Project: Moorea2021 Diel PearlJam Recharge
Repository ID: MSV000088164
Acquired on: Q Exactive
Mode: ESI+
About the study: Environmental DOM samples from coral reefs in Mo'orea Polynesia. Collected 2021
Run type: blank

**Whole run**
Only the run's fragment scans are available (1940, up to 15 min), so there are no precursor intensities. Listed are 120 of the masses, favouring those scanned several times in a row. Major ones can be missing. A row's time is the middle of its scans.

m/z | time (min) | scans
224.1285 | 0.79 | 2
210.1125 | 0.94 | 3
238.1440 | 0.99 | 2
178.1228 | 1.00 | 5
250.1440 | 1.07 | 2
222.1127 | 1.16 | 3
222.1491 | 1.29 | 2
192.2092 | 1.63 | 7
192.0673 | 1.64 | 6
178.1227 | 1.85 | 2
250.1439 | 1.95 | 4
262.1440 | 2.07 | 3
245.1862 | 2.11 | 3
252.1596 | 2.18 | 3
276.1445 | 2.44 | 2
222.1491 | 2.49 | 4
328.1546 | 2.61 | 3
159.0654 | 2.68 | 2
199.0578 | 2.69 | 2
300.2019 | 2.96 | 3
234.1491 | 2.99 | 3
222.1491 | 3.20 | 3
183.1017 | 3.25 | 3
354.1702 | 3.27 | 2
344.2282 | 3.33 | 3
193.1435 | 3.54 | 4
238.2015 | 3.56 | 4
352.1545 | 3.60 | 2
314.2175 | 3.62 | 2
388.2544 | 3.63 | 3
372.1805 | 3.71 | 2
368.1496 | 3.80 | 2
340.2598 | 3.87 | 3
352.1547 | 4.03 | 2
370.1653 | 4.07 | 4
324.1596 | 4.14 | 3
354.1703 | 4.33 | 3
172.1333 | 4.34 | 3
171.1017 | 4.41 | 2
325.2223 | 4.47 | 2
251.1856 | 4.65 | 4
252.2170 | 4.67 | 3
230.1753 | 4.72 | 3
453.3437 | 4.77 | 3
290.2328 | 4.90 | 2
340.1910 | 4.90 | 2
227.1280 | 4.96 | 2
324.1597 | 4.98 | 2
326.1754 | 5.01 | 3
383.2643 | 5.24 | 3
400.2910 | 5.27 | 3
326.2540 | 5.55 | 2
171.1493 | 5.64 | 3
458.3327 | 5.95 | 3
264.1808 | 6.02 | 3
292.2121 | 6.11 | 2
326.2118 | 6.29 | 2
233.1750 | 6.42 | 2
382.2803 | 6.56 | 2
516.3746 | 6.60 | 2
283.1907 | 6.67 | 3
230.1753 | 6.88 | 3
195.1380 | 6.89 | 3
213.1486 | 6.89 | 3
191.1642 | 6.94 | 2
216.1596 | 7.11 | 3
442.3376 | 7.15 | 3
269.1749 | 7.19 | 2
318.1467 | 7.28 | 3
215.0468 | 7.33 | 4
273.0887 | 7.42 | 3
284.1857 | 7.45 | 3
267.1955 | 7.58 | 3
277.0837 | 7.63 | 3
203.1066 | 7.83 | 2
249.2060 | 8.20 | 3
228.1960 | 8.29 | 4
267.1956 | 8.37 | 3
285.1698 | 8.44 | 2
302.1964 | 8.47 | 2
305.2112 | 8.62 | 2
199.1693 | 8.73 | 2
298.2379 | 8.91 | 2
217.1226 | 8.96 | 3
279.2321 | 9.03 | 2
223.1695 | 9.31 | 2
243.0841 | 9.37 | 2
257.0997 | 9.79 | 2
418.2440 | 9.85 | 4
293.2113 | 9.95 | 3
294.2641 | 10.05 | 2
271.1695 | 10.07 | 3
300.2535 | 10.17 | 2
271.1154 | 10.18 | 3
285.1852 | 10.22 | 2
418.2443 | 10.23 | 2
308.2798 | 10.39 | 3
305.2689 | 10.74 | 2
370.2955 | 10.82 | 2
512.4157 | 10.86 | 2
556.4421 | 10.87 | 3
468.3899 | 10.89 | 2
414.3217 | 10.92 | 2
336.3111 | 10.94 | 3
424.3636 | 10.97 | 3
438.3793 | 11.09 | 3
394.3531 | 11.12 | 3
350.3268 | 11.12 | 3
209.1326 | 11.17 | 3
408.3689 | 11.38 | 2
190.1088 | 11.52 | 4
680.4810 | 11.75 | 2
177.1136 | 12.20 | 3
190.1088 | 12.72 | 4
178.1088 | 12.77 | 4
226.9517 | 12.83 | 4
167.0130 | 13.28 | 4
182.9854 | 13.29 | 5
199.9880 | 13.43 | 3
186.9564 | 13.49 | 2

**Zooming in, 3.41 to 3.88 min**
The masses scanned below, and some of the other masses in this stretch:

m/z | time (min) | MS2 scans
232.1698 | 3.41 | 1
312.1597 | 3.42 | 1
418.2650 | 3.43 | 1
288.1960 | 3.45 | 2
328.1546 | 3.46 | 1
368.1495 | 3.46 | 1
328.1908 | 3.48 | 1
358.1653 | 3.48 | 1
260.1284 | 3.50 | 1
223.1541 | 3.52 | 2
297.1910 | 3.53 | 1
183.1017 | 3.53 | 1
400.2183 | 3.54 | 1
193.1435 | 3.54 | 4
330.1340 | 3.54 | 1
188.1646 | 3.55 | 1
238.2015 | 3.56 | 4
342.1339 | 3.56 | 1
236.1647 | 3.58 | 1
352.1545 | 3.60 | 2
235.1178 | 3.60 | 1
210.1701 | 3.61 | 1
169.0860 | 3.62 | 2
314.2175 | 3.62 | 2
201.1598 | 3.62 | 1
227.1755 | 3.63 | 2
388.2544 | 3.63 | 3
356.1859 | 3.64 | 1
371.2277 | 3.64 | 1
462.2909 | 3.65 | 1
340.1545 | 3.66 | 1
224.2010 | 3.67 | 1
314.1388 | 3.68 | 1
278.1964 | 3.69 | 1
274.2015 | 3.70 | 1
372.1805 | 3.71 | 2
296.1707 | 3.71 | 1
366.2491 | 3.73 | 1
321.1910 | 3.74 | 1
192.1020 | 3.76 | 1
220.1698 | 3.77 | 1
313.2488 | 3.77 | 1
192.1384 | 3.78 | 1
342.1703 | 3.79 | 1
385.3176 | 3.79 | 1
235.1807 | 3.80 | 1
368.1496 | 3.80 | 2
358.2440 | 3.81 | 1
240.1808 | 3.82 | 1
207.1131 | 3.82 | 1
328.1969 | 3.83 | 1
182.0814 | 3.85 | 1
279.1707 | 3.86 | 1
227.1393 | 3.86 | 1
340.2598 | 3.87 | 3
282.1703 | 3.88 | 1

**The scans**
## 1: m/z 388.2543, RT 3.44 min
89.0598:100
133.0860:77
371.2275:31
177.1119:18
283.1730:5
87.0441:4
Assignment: Octaethylene glycol, OCCOCCOCCOCCOCCOCCOCCOCCO; C16H34O9, [M+NH4]+. No standard was run. Class: Organooxygen compounds.
Peaks: 371.2275 C16H35O9+ | 177.1119 C8H17O4+ (piece *CCOCCOCCOCCO) | 133.0860 C6H13O3+ (piece *CCOCCOCCO) | 89.0598 C4H9O2+ (piece *CCOCCO) | 87.0441 C4H7O2+
Chance of each structure for C16H34O9 [M+NH4]+: Octaethylene glycol, OCCOCCOCCOCCOCCOCCOCCOCCO 0.91 | none of these 0.09

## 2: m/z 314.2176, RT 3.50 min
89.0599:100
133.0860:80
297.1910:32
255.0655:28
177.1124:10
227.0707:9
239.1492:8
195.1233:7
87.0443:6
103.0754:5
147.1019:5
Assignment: C13H32NO7+; most likely C13H28O7 as [M+NH4]+. No structure assigned. Class: Organooxygen compounds.
Peaks: 297.1910 C13H29O7+ | 239.1492 C10H23O6+ | 195.1233 C8H19O5+ | 147.1019 C7H15O3+ | 133.0860 C6H13O3+ | 103.0754 C5H11O2+ | 89.0599 C4H9O2+ | 87.0443 C4H7O2+

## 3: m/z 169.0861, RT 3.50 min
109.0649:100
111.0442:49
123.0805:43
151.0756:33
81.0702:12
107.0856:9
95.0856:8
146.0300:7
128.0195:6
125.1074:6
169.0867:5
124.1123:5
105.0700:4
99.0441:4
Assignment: Ion formula C9H13O3+; adduct and structure open.
Peaks: 169.0867 C9H13O3+ precursor | 151.0756 C9H11O2+ | 123.0805 C8H11O+ | 111.0442 C6H7O2+ | 109.0649 C7H9O+ | 107.0856 C8H11+ | 105.0700 C8H9+ | 99.0441 C5H7O2+ | 95.0856 C7H11+ | 81.0702 C6H9+
Chance of each structure for C9H12O3 [M+H]+: 3-methyl-2-(3-oxobutyl)-2H-furan-5-one, CC(=O)CCC1OC(=O)C=C1C 0.18 | Epoxyoxophorone, CC1(C)CC(=O)C2OC2(C)C1=O 0.04 | 2-(3-oxobutyl)cyclopentane-1,3-dione, CC(=O)CCC1C(=O)CCC1=O 0.03 | CC(=O)CCC1=C(C)COC1=O (in silico) 0.03 | none of these 0.72

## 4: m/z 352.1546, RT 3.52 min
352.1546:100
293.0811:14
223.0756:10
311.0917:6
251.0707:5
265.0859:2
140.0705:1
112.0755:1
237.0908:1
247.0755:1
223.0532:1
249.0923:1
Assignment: Tentative composition C21H22NO4+.
Peaks: 352.1546 C21H22NO4+ precursor | 293.0811 C18H13O4+ | 265.0859 C17H13O3+ | 251.0707 C16H11O3+ | 247.0755 C17H11O2+ | 237.0908 C16H13O2+ | 223.0756 C15H11O2+ | 140.0705 C7H10NO2+ | 112.0755 C6H10NO+

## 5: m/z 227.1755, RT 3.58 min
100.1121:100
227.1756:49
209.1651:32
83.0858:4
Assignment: Ion formula C12H23N2O2+; adduct and structure open.
Peaks: 227.1756 C12H23N2O2+ precursor | 209.1651 C12H21N2O+ | 100.1121 C6H14N+ | 83.0858 C6H11+

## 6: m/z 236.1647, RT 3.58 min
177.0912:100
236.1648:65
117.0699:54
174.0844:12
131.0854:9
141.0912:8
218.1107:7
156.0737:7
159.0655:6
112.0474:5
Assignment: Ion formula C14H22NO2+; adduct and structure open.
Peaks: 236.1648 C14H22NO2+ precursor | 177.0912 C11H13O2+ | 141.0912 C8H13O2+ | 131.0854 C10H11+ | 117.0699 C9H9+

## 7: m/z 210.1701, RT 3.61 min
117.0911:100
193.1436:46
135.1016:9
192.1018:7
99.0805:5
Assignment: C9H24NO4+; most likely C9H20O4 as [M+NH4]+. No structure assigned. Class: Organooxygen compounds.
Peaks: 193.1436 C9H21O4+ | 135.1016 C6H15O3+ | 117.0911 C6H13O2+ | 99.0805 C6H11O+
Chance of each structure for C9H20O4 [M+NH4]+: 1-[2-(2-hydroxypropoxy)propoxy]propan-2-ol, CC(O)COCC(C)OCC(C)O 0.12 | 3-[3-(3-hydroxypropoxy)propoxy]propan-1-ol, OCCCOCCCOCCCO 0.08 | none of these 0.80

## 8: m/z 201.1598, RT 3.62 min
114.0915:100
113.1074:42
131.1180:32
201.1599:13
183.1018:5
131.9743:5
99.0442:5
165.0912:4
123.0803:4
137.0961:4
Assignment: C10H21N2O2+; most likely C10H20N2O2 as [M+H]+. No structure assigned.
Peaks: 201.1599 C10H21N2O2+ precursor | 137.0961 C9H13O+ | 131.1180 C6H15N2O+ | 123.0803 C8H11O+ | 114.0915 C6H12NO+ | 113.1074 C6H13N2+ | 99.0442 C5H7O2+

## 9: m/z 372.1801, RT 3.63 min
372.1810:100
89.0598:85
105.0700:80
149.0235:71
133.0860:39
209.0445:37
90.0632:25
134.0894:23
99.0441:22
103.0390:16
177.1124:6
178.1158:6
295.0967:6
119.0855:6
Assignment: Tentative composition C21H26NO5+. This scan alone may not settle the call.
Peaks: 372.1810 C21H26NO5+ precursor | 295.0967 C18H15O4+ | 209.0445 C10H9O5+ | 149.0235 C8H5O3+ | 119.0855 C9H11+ | 105.0700 C8H9+ | 103.0390 C4H7O3+ | 99.0441 C5H7O2+

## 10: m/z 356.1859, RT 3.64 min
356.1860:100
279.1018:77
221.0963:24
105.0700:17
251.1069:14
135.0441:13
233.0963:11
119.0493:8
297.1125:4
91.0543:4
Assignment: Ion formula C21H26NO4+; adduct and structure open.
Peaks: 356.1860 C21H26NO4+ precursor | 297.1125 C18H17O4+ | 279.1018 C18H15O3+ | 251.1069 C17H15O2+ | 221.0963 C16H13O+ | 135.0441 C8H7O2+ | 119.0493 C8H7O+ | 105.0700 C8H9+ | 91.0543 C7H7+

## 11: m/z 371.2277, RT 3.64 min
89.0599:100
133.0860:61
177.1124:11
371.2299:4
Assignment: This mass peaks at the same time as that of scan 1, and together they fit one molecule, C16H34O9, as [M+NH4]+ there and [M+H]+ here. That would make the ion C16H35O9+.
Peaks: 371.2299 C16H35O9+ precursor | 177.1124 C8H17O4+ | 133.0860 C6H13O3+ | 89.0599 C4H9O2+

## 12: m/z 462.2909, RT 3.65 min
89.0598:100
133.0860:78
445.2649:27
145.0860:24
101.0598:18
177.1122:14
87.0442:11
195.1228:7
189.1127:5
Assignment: C19H44NO11+; most likely C19H40O11 as [M+NH4]+. No structure assigned.
Peaks: 445.2649 C19H41O11+ | 195.1228 C8H19O5+ | 189.1127 C9H17O4+ | 177.1122 C8H17O4+ | 145.0860 C7H13O3+ | 133.0860 C6H13O3+ | 101.0598 C5H9O2+ | 89.0598 C4H9O2+ | 87.0442 C4H7O2+
Chance of each structure for C19H40O11 [M+NH4]+: OCCOCCOCCOCCOCCOCCOCCOCCOCC(O)CO (in silico) 0.08 | OCCOCCOCCOCCOCCOCCOCCOCCOCCOCO 0.03 | none of these 0.89

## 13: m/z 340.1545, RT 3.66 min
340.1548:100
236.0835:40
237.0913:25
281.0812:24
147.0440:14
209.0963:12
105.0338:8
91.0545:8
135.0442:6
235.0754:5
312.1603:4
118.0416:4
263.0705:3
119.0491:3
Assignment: Ion formula C20H22NO4+; adduct and structure open.
Peaks: 340.1548 C20H22NO4+ precursor | 312.1603 C19H22NO3+ | 281.0812 C17H13O4+ | 263.0705 C17H11O3+ | 237.0913 C16H13O2+ | 236.0835 C16H12O2+• | 235.0754 C16H11O2+ | 209.0963 C15H13O+ | 147.0440 C9H7O2+ | 135.0442 C8H7O2+ | 119.0491 C8H7O+ | 118.0416 C8H6O+• | 105.0338 C7H5O+ | 91.0545 C7H7+

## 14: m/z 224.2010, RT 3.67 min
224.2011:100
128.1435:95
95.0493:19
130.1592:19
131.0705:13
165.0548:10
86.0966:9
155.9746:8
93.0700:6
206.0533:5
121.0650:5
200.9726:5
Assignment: C14H26NO+; most likely C14H25NO as [M+H]+. No structure assigned.
Peaks: 224.2011 C14H26NO+ precursor | 130.1592 C8H20N+ | 128.1435 C8H18N+ | 121.0650 C8H9O+ | 95.0493 C6H7O+ | 93.0700 C7H9+ | 86.0966 C5H12N+

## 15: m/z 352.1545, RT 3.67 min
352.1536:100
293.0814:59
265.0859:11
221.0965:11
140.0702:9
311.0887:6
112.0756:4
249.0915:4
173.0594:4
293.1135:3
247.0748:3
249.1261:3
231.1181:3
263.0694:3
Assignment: Ion formula C21H22NO4+; adduct and structure open.
Peaks: 352.1536 C21H22NO4+ precursor | 293.0814 C18H13O4+ | 265.0859 C17H13O3+ | 249.0915 C17H13O2+ | 247.0748 C17H11O2+ | 221.0965 C16H13O+ | 173.0594 C11H9O2+ | 140.0702 C7H10NO2+ | 112.0756 C6H10NO+

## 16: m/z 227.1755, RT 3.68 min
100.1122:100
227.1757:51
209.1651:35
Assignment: Ion formula C12H23N2O2+; adduct and structure open.
Peaks: 227.1757 C12H23N2O2+ precursor | 209.1651 C12H21N2O+ | 100.1122 C6H14N+

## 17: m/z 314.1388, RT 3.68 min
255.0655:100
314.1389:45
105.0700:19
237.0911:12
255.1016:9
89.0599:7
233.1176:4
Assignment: Ion formula C18H20NO4+; adduct and structure open.
Peaks: 314.1389 C18H20NO4+ precursor | 255.1016 C16H15O3+ | 255.0655 C15H11O4+ | 237.0911 C16H13O2+ | 233.1176 C14H17O3+ | 105.0700 C8H9+

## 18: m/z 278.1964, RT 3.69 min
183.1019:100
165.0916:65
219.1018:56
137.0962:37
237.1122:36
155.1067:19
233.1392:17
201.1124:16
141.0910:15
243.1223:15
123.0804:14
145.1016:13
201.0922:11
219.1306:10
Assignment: Tentative composition C13H28NO5+.
Peaks: 233.1392 C11H21O5+ | 201.1124 C10H17O4+ | 183.1019 C10H15O3+ | 165.0916 C10H13O2+ | 145.1016 C11H13+ | 141.0910 C8H13O2+ | 137.0962 C9H13O+ | 123.0804 C8H11O+

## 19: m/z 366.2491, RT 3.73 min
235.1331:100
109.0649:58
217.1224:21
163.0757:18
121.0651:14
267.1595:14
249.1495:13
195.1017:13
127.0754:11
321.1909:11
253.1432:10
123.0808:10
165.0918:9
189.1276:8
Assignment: Losses from the precursor: C2H7N to 321.1909. Tentative formulas, best first: C17H36NO7+, score 0.73. Under C17H36NO7+: peaks explained: 321.1909 C15H29O7+, 267.1595 C15H23O4+, 253.1432 C14H21O4+, 249.1495 C15H21O3+, 235.1331 C14H19O3+, 195.1017 C11H15O3+, 189.1276 C13H17O+, 165.0918 C10H13O2+, 163.0757 C10H11O2+, 127.0754 C7H11O2+, 123.0808 C8H11O+, 121.0651 C8H9O+, 109.0649 C7H9O+.

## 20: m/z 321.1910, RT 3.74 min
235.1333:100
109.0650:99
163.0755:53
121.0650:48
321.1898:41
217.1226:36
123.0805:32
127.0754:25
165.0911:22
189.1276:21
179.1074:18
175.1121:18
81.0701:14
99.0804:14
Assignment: C15H29O7+; most likely C15H28O7 as [M+H]+. No structure assigned.
Peaks: 321.1898 C15H29O7+ precursor | 235.1333 C14H19O3+ | 217.1226 C14H17O2+ | 189.1276 C13H17O+ | 175.1121 C12H15O+ | 165.0911 C10H13O2+ | 163.0755 C10H11O2+ | 127.0754 C7H11O2+ | 123.0805 C8H11O+ | 121.0650 C8H9O+ | 109.0650 C7H9O+ | 99.0804 C6H11O+ | 81.0701 C6H9+

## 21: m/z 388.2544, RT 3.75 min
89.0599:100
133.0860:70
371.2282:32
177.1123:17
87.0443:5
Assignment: Octaethylene glycol, OCCOCCOCCOCCOCCOCCOCCOCCO; C16H34O9, [M+NH4]+. No standard was run. Class: Organooxygen compounds.
Peaks: 371.2282 C16H35O9+ | 177.1123 C8H17O4+ (piece *CCOCCOCCOCCO) | 133.0860 C6H13O3+ (piece *CCOCCOCCO) | 89.0599 C4H9O2+ (piece *CCOCCO) | 87.0443 C4H7O2+
Chance of each structure for C16H34O9 [M+NH4]+: Octaethylene glycol, OCCOCCOCCOCCOCCOCCOCCOCCO 0.91 | none of these 0.09

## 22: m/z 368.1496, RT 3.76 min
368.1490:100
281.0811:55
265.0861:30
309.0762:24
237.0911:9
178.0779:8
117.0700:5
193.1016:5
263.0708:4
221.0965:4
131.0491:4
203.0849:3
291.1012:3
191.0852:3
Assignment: Ion formula C21H22NO5+; adduct and structure open.
Peaks: 368.1490 C21H22NO5+ precursor | 309.0762 C18H13O5+ | 291.1012 C19H15O3+ | 281.0811 C17H13O4+ | 265.0861 C17H13O3+ | 263.0708 C17H11O3+ | 237.0911 C16H13O2+ | 221.0965 C16H13O+ | 203.0849 C16H11+ | 193.1016 C15H13+ | 191.0852 C15H11+ | 178.0779 C14H10+• | 131.0491 C9H7O+ | 117.0700 C9H9+

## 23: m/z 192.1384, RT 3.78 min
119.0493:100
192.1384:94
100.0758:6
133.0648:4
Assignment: Level 2: DEET | C12H17NO | [M+H]+ | CCN(CC)C(=O)c1cccc(C)c1. (Benzenoids > Benzene and substituted derivatives).
Peaks: 192.1384 C12H18NO+ precursor | 133.0648 C9H9O+ | 119.0493 C8H7O+ (piece *C(=O)c1cccc(C)c1) | 100.0758 C5H10NO+ (piece *C(=O)N(CC)CC)

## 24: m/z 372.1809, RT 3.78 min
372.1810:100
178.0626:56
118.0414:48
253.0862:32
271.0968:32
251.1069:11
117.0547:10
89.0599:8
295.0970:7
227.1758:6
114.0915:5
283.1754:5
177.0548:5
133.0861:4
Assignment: Ion formula C21H26NO5+; adduct and structure open.
Peaks: 372.1810 C21H26NO5+ precursor | 295.0970 C18H15O4+ | 271.0968 C16H15O4+ | 253.0862 C16H13O3+ | 251.1069 C17H15O2+ | 178.0626 C10H10O3+• | 177.0548 C10H9O3+ | 118.0414 C8H6O+• | 117.0547 C5H9O3+ | 114.0915 C6H12NO+

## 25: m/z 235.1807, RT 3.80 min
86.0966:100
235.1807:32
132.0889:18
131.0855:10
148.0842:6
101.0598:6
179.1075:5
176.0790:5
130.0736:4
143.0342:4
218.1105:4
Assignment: C14H23N2O+; most likely C14H22N2O as [M+H]+. No structure assigned. Class: Benzene and substituted derivatives.
Peaks: 235.1807 C14H23N2O+ precursor | 131.0855 C10H11+ | 86.0966 C5H12N+

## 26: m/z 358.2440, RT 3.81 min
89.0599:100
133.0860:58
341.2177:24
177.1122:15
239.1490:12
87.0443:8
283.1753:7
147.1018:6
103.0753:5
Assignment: C15H36NO8+; most likely C15H32O8 as [M+NH4]+. No structure assigned. Class: Organooxygen compounds.
Peaks: 341.2177 C15H33O8+ | 283.1753 C12H27O7+ | 239.1490 C10H23O6+ | 177.1122 C8H17O4+ | 147.1018 C7H15O3+ | 133.0860 C6H13O3+ | 103.0753 C5H11O2+ | 89.0599 C4H9O2+ | 87.0443 C4H7O2+

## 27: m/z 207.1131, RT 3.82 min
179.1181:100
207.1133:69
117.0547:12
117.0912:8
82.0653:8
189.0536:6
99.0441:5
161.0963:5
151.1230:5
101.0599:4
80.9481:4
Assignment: Ion formula C11H15N2O2+; adduct and structure open.
Peaks: 207.1133 C11H15N2O2+ precursor | 179.1181 C10H15N2O+ | 151.1230 C9H15N2+ | 101.0599 C5H9O2+ | 99.0441 C5H7O2+ | 82.0653 C5H8N+
Chance of each structure for C11H16N2O3 [M+H-H2O]+: O=C(O)C1CCCN1C(=O)C1=NCCCC1 (in silico) 0.13 | none of these 0.87

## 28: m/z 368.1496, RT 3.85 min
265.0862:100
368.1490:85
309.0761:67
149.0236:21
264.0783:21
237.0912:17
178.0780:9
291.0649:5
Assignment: Ion formula C21H22NO5+; adduct and structure open.
Peaks: 368.1490 C21H22NO5+ precursor | 309.0761 C18H13O5+ | 291.0649 C18H11O4+ | 265.0862 C17H13O3+ | 264.0783 C17H12O3+• | 237.0912 C16H13O2+ | 149.0236 C8H5O3+

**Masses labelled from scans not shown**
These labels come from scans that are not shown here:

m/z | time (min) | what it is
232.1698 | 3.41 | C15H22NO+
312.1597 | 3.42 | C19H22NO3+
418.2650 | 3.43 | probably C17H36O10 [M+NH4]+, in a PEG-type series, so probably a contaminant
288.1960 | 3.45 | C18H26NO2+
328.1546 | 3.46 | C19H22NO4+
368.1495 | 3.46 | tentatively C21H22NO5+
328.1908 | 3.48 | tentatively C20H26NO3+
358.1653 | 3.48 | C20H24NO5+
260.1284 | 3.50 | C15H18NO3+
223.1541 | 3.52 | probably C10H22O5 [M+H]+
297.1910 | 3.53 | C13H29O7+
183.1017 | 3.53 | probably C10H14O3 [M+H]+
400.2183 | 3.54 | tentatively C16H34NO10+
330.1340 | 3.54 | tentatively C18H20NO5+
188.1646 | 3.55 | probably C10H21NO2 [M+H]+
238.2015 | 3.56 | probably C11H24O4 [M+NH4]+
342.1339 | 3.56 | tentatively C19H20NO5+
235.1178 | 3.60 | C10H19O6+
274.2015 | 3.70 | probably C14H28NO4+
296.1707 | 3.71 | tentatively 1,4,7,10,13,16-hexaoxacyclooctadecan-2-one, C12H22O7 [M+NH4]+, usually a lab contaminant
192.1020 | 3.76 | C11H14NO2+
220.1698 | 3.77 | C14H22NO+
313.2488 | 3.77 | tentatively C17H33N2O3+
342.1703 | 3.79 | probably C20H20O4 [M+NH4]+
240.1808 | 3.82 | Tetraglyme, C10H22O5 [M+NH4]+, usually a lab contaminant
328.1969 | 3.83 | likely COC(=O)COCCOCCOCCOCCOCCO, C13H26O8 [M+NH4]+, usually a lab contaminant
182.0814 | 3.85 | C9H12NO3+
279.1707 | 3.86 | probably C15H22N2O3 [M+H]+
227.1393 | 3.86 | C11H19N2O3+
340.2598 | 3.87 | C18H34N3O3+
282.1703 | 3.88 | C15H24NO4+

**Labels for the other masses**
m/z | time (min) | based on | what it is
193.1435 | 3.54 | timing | probably [M+H]+ of the molecule that gives 210.1701 (C9H20O4)
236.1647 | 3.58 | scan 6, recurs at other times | C14H22NO2+ (perhaps background, or a peak's tail)
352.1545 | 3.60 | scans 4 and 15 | tentatively C21H22NO4+
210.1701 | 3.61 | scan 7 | probably C9H20O4 [M+NH4]+
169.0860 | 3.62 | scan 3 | C9H13O3+
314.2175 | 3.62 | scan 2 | probably C13H28O7 [M+NH4]+, in a PEG-type series, so probably a contaminant
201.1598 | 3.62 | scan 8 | probably C10H20N2O2 [M+H]+
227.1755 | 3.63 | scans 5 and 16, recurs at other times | C12H23N2O2+ (perhaps background, or a peak's tail)
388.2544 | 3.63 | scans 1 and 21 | Octaethylene glycol, C16H34O9 [M+NH4]+, usually a lab contaminant
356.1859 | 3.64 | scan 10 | C21H26NO4+
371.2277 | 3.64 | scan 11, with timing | probably [M+H]+ of the molecule that gives 388.2544 (Octaethylene glycol), usually a lab contaminant
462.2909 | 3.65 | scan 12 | probably C19H40O11 [M+NH4]+, in a PEG-type series, so probably a contaminant
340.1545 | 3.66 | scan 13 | C20H22NO4+
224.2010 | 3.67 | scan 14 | probably C14H25NO [M+H]+
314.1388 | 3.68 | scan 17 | C18H20NO4+
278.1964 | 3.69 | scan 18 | tentatively C13H28NO5+
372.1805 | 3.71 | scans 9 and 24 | tentatively C21H26NO5+
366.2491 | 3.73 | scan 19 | no label
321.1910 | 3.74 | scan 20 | probably C15H28O7 [M+H]+
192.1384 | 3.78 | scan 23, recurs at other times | putatively DEET, C12H17NO [M+H]+ (perhaps background, or a peak's tail)
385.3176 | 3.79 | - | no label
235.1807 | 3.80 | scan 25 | probably C14H22N2O [M+H]+
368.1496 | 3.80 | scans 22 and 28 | C21H22NO5+
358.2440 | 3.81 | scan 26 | probably C15H32O8 [M+NH4]+, in a PEG-type series, so probably a contaminant
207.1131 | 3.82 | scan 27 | C11H15N2O2+

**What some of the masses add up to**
- At 3.61 min, 2 masses probably come from one molecule, C9H20O4: 210.1701 [M+NH4]+ and 193.1435 [M+H]+.
- At 3.63 min, 2 masses probably come from one molecule, Octaethylene glycol (C16H34O9), usually a lab contaminant: 388.2544 [M+NH4]+ and 371.2277 [M+H]+.